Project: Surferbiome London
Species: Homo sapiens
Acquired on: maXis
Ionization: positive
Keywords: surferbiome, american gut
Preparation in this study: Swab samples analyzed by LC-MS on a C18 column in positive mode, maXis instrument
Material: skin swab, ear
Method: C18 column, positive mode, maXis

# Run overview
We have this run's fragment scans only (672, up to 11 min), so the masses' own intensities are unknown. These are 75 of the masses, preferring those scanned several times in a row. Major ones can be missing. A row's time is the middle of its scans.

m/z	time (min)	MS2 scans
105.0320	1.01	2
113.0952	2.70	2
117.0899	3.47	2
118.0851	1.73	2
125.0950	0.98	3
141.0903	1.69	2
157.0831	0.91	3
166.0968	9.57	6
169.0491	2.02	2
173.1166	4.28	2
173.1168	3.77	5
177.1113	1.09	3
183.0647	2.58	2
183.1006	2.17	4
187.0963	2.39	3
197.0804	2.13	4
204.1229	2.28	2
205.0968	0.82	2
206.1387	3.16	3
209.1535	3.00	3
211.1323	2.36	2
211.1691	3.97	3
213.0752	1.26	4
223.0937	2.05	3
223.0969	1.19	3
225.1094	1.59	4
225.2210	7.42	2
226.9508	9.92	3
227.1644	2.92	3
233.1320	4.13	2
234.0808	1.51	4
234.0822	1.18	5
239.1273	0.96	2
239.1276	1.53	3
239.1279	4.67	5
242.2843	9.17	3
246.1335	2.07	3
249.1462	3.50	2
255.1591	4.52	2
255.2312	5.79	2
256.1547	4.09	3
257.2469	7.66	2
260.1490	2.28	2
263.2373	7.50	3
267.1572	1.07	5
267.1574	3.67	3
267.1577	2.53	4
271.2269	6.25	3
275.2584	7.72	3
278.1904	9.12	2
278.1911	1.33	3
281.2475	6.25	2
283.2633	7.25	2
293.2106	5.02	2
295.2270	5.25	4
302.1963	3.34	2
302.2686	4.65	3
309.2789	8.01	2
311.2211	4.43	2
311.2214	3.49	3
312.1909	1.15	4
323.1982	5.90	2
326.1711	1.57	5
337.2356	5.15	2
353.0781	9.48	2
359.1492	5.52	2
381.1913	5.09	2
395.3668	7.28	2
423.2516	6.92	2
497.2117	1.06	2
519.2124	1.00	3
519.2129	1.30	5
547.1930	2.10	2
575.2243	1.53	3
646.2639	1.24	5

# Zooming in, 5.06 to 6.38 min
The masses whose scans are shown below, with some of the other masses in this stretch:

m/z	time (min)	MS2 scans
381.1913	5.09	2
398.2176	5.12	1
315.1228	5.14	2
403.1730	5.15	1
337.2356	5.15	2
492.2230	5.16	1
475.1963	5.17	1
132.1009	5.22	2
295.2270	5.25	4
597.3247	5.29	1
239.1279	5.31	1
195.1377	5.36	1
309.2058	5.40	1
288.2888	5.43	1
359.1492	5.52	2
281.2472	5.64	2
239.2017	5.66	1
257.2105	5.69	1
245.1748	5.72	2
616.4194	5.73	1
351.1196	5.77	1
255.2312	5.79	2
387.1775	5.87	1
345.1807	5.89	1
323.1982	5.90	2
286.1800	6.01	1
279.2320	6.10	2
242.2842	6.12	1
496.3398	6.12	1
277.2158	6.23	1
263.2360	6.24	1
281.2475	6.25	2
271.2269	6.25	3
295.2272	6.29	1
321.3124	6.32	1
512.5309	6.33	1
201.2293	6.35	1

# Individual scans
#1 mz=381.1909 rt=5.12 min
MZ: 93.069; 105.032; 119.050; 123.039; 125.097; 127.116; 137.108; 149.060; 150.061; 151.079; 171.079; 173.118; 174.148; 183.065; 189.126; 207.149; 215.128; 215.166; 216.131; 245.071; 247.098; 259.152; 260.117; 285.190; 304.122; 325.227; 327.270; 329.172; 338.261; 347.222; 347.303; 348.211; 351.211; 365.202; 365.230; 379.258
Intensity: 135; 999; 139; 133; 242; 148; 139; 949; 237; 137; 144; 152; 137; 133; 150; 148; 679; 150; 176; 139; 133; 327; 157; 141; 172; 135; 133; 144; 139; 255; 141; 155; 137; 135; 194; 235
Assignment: Best ion formula, uncertain: C20H29O7+.

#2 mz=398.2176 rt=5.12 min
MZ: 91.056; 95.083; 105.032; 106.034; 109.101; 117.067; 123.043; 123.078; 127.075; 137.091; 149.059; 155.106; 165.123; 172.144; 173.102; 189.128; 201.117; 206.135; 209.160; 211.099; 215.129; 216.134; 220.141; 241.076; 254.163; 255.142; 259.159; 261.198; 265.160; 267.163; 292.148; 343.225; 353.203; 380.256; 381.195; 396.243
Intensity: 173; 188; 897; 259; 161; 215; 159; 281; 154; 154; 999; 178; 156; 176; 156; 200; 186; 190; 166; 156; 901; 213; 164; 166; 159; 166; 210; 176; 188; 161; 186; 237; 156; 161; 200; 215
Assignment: The ion is C20H32NO7+. Some main peaks are unassigned, so the spectrum may be mixed.

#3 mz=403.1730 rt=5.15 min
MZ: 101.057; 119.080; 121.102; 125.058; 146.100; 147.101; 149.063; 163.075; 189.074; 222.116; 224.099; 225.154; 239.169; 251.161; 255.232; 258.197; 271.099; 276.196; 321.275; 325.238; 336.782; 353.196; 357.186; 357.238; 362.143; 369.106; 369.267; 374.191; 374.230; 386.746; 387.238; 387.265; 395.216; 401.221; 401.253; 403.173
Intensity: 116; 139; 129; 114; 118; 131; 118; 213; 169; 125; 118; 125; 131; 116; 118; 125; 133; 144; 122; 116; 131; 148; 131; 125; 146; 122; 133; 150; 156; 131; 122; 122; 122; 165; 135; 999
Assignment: Best ion formula, uncertain: C20H28NaO7+. This scan alone may not settle the call. Some main peaks are unassigned, so the spectrum may be mixed.

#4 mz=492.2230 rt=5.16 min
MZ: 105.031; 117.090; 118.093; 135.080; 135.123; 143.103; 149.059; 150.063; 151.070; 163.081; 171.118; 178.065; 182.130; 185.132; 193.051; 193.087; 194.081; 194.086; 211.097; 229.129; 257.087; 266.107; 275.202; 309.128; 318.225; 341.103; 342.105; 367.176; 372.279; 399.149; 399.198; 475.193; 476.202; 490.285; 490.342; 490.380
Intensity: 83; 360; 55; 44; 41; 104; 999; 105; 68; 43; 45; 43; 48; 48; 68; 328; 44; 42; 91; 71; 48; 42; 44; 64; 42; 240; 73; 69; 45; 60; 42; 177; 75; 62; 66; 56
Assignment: Best ion formula, uncertain: C25H34NO9+. This ion alone may not settle the call.
Assigned peaks: 475.193: C25H31O9+ (loss of NH3); 399.198: C20H31O8+ (loss of C5H3NO); 257.087: C8H17O9+; 194.081: C10H12NO3+; 193.087: C14H11N+•; 185.132: C14H17+; 178.065: C13H8N+; 149.059: C9H9O2+; 135.080: C9H11O+; 117.090: C6H13O2+

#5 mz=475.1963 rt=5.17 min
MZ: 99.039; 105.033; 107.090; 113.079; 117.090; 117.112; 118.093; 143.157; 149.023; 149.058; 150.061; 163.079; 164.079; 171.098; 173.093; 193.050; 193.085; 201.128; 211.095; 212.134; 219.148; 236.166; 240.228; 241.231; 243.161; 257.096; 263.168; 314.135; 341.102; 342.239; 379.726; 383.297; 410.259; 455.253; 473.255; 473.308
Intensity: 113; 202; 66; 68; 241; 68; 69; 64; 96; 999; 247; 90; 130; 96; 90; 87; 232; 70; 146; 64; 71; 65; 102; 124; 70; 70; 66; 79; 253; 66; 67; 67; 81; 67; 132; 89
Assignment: Best ion formula, uncertain: C25H31O9+. This ion alone may not settle the call.
Assigned peaks: 341.102: C19H17O6+ (loss of C6H14O3); 257.096: C19H13O+; 211.095: C11H15O4+; 193.085: C11H13O3+; 149.058: C9H9O2+; 149.023: C8H5O3+; 117.090: C6H13O2+; 105.033: C7H5O+

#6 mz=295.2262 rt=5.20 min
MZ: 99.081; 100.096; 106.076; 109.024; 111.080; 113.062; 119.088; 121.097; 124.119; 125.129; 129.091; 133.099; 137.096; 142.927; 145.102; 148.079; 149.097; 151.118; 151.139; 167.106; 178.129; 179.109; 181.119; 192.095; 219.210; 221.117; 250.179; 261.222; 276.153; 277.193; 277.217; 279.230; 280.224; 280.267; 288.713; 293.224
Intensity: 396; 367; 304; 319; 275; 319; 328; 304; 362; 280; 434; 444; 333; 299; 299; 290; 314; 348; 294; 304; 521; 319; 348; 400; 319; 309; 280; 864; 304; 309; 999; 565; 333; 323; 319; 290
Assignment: Best ion formula, uncertain: C18H31O3+. Some main peaks are unassigned, so the spectrum may be mixed.

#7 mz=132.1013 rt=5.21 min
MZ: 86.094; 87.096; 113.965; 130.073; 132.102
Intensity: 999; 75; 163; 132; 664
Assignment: Best ion formula, uncertain: C6H14NO2+.

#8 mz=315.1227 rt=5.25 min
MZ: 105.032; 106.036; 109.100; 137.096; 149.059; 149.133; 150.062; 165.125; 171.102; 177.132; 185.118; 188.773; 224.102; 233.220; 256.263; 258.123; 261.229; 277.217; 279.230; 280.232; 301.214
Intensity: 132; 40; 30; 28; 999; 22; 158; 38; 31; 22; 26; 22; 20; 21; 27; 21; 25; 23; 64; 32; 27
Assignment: [M+H]+ of C18H18O5; best candidate, uncertain: Diethylene glycol dibenzoate, O=C(OCCOCCOC(=O)c1ccccc1)c1ccccc1. This scan alone may not settle the call.
Assigned peaks: 149.059: C9H9O2+ (loss of C9H10O3)
Possible structures for C18H18O5 [M+H]+ (probability): Diethylene glycol dibenzoate, O=C(OCCOCCOC(=O)c1ccccc1)c1ccccc1, p=0.50; none of these, p=0.50

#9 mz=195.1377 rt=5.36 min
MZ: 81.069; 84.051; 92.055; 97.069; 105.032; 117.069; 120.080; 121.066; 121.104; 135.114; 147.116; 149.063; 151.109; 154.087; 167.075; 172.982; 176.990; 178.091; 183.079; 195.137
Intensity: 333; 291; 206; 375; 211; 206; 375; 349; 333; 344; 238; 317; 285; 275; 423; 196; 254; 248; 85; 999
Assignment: Low-mass fragments fit 147.116 C11H15+, 120.080 C8H10N+, 81.069 C6H9+. Commonly read as 120.080 (phenylalanine immonium), though other structures fit. No formula scored well. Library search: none.

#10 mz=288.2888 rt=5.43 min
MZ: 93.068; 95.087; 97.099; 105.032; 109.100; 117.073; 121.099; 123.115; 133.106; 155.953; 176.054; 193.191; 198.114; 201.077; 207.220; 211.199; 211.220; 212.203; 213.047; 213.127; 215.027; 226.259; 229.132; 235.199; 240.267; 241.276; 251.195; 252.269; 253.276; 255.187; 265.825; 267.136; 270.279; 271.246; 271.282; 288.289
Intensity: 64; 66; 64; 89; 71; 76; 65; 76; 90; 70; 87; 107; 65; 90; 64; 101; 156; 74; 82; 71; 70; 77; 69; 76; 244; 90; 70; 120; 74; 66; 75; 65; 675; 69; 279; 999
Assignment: Best ion formula, uncertain: C17H38NO2+.

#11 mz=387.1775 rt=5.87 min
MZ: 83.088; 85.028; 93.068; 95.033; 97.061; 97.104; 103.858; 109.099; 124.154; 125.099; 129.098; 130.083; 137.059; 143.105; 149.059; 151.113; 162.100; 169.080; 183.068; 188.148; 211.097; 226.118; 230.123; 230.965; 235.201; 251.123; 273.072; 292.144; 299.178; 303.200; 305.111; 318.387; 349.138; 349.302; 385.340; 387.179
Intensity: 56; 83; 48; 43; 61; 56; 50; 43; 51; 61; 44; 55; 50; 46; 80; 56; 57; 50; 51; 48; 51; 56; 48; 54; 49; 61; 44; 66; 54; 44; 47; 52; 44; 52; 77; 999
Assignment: Best ion formula, uncertain: C20H28NaO6+.

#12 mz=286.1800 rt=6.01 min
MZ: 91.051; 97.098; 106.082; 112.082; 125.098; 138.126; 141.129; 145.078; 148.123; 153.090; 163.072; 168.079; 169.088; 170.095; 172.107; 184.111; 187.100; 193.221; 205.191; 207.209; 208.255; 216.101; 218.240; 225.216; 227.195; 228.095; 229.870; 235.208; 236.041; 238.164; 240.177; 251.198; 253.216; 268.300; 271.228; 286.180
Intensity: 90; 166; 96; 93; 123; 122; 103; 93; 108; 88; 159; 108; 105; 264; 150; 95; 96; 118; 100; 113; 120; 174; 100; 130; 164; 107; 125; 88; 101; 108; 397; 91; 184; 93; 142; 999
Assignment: Best ion formula, uncertain: C18H24NO2+.

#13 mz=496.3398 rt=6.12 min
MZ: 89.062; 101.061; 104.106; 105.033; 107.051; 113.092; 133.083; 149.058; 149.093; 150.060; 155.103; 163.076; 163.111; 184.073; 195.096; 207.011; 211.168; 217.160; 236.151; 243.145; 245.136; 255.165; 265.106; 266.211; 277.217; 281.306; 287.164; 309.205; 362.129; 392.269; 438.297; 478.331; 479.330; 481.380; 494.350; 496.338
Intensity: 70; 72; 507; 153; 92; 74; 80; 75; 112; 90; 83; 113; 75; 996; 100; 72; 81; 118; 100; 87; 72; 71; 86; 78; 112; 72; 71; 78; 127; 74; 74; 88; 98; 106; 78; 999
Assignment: lysophosphatidylcholine; LPC 16:0; C24H50NO7P; [M+H]+.
Assigned peaks: 496.338: precursor; 438.297: C21H45NO6P+ (loss of C3H6O); 266.211: C16H28NO2+; 211.168: C13H23O2+; 184.073: C5H15NO4P+; 163.111: C11H15O+; 149.058: C9H9O2+; 105.033: C7H5O+; 104.106: C5H14NO+

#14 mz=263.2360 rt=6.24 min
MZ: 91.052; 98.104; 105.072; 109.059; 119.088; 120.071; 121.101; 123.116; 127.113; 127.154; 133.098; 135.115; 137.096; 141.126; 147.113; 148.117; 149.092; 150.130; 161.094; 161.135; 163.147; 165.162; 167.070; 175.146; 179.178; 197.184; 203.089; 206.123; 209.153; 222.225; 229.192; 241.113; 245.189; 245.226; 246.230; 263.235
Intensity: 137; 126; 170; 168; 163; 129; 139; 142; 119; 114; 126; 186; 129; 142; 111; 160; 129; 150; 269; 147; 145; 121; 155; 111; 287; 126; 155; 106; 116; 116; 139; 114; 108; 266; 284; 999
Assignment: Best ion formula, uncertain: C18H31O+. Some main peaks are unassigned, so the spectrum may be mixed.

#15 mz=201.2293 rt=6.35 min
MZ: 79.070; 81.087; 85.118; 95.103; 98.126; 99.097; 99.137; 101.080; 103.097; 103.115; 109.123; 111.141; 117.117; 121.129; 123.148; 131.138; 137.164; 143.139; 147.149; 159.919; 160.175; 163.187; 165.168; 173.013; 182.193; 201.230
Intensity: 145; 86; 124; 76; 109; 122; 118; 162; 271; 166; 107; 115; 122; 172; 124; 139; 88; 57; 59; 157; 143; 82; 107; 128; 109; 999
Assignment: No formula scored well. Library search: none.

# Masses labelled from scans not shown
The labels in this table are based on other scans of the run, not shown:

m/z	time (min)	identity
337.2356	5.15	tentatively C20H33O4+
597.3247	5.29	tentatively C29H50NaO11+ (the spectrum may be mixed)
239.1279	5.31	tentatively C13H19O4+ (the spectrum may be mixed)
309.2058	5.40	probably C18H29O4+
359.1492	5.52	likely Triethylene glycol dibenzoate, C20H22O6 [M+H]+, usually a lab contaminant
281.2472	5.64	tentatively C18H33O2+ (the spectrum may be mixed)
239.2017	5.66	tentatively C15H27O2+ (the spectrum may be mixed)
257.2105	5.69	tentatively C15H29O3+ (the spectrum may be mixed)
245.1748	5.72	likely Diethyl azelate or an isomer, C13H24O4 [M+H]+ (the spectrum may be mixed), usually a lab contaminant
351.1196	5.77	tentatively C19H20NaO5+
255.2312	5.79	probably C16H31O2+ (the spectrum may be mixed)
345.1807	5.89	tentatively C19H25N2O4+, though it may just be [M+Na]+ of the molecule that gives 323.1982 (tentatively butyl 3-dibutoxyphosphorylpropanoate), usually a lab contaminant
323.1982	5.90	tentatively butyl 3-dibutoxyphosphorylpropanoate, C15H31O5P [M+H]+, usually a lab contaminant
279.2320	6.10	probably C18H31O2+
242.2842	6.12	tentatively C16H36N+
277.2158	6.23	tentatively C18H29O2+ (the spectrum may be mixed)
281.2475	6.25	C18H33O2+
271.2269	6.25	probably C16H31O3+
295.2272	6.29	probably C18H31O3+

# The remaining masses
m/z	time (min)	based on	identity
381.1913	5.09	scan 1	tentatively C20H29O7+
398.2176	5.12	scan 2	probably C20H32NO7+ (the spectrum may be mixed)
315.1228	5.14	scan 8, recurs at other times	tentatively Diethylene glycol dibenzoate, C18H18O5 [M+H]+, usually a lab contaminant (perhaps background, or a peak's tail)
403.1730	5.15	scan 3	tentatively C20H28NaO7+ (the spectrum may be mixed)
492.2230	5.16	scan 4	tentatively C25H34NO9+
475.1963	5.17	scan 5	tentatively C25H31O9+
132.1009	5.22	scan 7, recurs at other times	tentatively C6H14NO2+ (perhaps background, or a peak's tail)
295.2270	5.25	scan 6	tentatively C18H31O3+ (the spectrum may be mixed)
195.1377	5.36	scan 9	no label
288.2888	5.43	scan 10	tentatively C17H38NO2+
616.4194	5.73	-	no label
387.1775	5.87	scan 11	tentatively C20H28NaO6+
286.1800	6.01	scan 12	tentatively C18H24NO2+
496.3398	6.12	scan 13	LPC 16:0, C24H50NO7P [M+H]+
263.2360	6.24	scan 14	tentatively C18H31O+ (the spectrum may be mixed)
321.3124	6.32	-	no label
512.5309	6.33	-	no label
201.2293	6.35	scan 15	no label